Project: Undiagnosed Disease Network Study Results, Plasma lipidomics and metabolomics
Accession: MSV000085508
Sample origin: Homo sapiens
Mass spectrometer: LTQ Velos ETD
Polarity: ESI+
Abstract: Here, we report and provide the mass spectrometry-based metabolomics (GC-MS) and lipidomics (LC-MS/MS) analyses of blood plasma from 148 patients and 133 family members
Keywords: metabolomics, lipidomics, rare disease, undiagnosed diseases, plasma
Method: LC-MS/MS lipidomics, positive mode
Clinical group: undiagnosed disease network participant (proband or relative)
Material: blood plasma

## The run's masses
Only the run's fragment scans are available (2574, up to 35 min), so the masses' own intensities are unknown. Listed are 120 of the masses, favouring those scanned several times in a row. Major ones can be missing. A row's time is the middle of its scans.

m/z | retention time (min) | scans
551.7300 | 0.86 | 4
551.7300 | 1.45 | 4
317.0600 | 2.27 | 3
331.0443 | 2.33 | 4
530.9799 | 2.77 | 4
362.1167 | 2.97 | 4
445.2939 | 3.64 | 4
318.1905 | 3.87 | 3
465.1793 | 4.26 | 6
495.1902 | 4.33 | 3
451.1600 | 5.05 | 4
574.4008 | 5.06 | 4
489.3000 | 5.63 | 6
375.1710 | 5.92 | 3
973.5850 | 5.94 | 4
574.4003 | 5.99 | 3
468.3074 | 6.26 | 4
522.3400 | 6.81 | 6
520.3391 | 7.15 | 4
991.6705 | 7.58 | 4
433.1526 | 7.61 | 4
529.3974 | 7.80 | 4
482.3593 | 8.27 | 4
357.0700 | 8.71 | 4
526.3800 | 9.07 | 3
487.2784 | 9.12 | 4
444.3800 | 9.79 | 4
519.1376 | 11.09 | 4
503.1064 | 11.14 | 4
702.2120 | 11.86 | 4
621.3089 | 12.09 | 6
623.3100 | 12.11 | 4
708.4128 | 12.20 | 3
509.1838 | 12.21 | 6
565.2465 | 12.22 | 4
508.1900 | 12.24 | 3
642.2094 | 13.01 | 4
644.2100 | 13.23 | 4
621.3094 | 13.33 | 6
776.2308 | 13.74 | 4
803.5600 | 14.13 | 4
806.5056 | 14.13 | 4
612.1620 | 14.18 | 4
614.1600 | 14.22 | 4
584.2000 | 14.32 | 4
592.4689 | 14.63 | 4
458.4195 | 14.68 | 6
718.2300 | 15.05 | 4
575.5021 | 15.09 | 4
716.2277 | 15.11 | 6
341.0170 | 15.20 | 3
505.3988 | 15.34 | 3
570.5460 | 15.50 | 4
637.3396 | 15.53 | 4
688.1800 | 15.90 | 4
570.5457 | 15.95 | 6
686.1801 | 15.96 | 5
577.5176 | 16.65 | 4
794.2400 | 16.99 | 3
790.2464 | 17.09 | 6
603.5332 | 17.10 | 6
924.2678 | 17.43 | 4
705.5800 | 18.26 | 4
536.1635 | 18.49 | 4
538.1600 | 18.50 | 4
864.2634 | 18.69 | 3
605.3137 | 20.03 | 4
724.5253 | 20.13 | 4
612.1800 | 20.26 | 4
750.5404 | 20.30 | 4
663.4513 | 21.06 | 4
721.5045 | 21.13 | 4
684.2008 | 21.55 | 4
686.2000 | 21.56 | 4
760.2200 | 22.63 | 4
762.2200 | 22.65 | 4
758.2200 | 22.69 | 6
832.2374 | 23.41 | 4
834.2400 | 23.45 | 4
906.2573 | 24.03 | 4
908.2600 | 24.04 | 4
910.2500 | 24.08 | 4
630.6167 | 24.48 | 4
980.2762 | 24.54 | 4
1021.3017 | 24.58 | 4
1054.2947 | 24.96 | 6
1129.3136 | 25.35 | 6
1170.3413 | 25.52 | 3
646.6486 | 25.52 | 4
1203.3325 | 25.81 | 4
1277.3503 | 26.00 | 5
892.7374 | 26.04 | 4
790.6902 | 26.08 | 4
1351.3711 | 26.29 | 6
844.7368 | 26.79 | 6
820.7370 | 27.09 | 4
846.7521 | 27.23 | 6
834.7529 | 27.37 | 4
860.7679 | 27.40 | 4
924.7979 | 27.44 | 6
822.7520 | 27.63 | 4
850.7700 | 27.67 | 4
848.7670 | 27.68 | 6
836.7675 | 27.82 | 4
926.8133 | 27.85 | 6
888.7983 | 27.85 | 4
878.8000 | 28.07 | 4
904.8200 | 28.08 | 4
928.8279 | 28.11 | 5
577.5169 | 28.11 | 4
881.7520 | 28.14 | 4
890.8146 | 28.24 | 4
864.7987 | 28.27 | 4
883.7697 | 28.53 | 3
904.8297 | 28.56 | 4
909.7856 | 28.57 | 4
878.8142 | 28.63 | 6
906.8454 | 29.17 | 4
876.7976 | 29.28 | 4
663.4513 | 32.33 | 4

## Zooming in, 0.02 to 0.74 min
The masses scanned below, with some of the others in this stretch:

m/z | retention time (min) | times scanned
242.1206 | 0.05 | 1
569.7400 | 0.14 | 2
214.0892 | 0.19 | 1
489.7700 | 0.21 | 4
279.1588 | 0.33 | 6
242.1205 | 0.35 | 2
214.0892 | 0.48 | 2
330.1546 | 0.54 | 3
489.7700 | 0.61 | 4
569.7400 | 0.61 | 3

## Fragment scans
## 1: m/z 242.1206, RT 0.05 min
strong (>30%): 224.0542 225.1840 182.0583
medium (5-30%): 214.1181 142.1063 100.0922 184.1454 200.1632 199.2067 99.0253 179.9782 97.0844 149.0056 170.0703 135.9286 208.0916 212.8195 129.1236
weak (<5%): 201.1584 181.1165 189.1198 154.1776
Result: Best ion formula, uncertain: C12H20NO2S+. This scan alone may not settle the call. Some main peaks are unassigned, so the spectrum may be mixed.

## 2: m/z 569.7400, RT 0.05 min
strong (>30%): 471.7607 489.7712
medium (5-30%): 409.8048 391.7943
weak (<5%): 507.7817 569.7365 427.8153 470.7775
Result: Reads as inorganic or metal-containing ion. Confidence 0.80.

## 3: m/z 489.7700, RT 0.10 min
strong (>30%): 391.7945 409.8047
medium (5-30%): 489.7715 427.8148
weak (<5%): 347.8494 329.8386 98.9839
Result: Reads as inorganic or metal-containing ion. Confidence 0.80.

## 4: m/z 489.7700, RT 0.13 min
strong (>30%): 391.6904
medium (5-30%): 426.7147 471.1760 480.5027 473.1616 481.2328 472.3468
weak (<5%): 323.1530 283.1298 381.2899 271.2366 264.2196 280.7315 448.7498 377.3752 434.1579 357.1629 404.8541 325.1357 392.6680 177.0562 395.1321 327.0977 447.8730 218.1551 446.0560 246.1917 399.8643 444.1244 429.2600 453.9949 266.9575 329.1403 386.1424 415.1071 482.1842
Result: Reads as inorganic or metal-containing ion. This scan alone may not settle the call. Confidence 0.78.

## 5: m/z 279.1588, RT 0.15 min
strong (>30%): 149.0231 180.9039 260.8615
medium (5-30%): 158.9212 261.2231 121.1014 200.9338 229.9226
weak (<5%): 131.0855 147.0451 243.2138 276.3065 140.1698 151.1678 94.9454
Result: Likely formula C16H22O4 ([M+H]+, ion C16H23O4+). This scan alone may not settle the call. Confidence 0.84.
Assigned peaks: m/z 149.0231 C8H5O3+; m/z 131.0855 C10H11+; m/z 121.1014 C9H13+

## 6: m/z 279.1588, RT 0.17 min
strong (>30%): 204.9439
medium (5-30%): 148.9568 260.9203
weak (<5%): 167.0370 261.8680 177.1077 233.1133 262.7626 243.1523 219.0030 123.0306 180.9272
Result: Best ion formula, uncertain: C16H23O4+. This scan alone may not settle the call. Some main peaks are unassigned, so the spectrum may be mixed.

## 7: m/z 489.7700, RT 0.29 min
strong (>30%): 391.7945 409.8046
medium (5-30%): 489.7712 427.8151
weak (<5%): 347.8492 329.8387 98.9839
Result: Reads as inorganic or metal-containing ion. Confidence 0.80.

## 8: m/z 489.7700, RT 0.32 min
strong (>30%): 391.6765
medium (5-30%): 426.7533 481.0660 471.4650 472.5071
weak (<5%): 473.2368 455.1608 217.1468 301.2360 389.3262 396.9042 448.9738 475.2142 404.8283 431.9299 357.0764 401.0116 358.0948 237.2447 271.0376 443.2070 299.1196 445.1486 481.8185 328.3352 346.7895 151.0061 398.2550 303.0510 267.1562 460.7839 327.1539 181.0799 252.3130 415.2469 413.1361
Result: Reads as inorganic or metal-containing ion. This scan alone may not settle the call. Confidence 0.78.

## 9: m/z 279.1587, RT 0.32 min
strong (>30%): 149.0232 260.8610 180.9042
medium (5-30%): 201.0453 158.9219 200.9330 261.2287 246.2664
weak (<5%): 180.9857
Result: Composition C16H23O4+; not identified further. This scan alone may not settle the call.

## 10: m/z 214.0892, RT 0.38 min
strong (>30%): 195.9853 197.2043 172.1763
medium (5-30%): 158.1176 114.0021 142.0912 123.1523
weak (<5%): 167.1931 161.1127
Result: Best ion formula, uncertain: C10H16NO2S+. This scan alone may not settle the call. Some main peaks are unassigned, so the spectrum may be mixed.

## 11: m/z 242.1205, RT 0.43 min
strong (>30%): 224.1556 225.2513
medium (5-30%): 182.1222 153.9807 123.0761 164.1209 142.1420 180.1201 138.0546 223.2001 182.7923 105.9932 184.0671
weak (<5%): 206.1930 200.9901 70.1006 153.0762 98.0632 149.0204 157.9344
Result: Best ion formula, uncertain: C12H20NO2S+. This scan alone may not settle the call. Some main peaks are unassigned, so the spectrum may be mixed.

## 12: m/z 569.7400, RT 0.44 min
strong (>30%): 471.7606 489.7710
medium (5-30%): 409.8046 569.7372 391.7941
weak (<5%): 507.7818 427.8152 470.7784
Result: Reads as inorganic or metal-containing ion. Confidence 0.80.

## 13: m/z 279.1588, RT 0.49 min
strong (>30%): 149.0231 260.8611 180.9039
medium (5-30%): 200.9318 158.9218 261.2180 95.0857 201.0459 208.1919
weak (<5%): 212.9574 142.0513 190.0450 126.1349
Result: Likely formula C16H22O4 ([M+H]+, ion C16H23O4+). Confidence 0.90. Class: Benzene and substituted derivatives. This scan alone may not settle the call.
Assigned peaks: m/z 149.0231 C8H5O3+; m/z 95.0857 C7H11+
Candidates for C16H22O4 [M+H]+, with the chance of each: Dibutyl phthalate, CCCCOC(=O)c1ccccc1C(=O)OCCCC: 0.29; Diisobutyl phthalate, CC(C)COC(=O)c1ccccc1C(=O)OCC(C)C: 0.09; MEHP, CCCCC(CC)COC(=O)c1ccccc1C(=O)O: 0.06; Octyl hydrogen phthalate, CCCCCCCCOC(=O)c1ccccc1C(=O)O: 0.04; other: 0.52

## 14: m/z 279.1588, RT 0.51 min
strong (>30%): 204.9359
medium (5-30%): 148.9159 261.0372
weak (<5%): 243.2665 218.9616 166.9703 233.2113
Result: Best ion formula, uncertain: C16H23O4+. This scan alone may not settle the call. Some main peaks are unassigned, so the spectrum may be mixed.

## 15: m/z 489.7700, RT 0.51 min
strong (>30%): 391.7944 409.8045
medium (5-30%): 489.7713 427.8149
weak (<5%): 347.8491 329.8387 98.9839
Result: Reads as inorganic or metal-containing ion. Confidence 0.80.

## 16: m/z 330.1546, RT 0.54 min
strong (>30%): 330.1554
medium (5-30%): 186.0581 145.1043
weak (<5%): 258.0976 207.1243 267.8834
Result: Formula candidates: C16H28NO2S2+, score 0.76. The first would be C16H27NO2S2 as [M+H]+. If C16H28NO2S2+: assigned product ions: 258.0976 C12H20NOS2+, 207.1243 C10H23S2+, 186.0581 C8H12NO2S+, 145.1043 C8H17S+. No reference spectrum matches.

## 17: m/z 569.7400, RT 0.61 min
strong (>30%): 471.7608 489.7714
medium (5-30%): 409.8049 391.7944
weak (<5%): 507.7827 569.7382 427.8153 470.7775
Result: Reads as inorganic or metal-containing ion. Confidence 0.80.

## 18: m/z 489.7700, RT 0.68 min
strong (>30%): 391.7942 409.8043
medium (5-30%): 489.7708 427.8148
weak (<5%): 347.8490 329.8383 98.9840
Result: Reads as inorganic or metal-containing ion. Confidence 0.80.

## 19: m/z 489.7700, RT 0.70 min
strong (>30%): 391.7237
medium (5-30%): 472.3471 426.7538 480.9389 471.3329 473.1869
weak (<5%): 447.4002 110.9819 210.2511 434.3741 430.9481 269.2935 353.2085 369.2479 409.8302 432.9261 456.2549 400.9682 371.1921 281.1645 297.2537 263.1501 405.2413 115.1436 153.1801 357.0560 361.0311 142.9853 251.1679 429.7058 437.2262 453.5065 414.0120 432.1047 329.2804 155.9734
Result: Reads as inorganic or metal-containing ion. This scan alone may not settle the call. Confidence 0.78.

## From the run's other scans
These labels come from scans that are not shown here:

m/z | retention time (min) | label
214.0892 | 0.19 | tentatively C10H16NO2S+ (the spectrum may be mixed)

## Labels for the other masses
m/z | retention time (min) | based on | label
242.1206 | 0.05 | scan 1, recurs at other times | tentatively C12H20NO2S+ (the spectrum may be mixed) (perhaps background, or a peak's tail)
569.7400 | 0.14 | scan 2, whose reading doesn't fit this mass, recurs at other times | unknown (perhaps background, or a peak's tail)
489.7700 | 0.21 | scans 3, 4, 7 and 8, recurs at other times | probably an inorganic or metal-containing ion (perhaps background, or a peak's tail)
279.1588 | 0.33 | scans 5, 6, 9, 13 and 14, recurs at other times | probably C16H22O4 [M+H]+ (perhaps background, or a peak's tail)
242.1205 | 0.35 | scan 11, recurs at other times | tentatively C12H20NO2S+ (the spectrum may be mixed) (perhaps background, or a peak's tail)
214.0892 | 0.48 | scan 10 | tentatively C10H16NO2S+ (the spectrum may be mixed)
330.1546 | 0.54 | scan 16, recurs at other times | unknown (perhaps background, or a peak's tail)
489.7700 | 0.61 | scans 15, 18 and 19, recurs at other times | probably an inorganic or metal-containing ion (perhaps background, or a peak's tail)
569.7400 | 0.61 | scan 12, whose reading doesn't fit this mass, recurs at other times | unknown (perhaps background, or a peak's tail)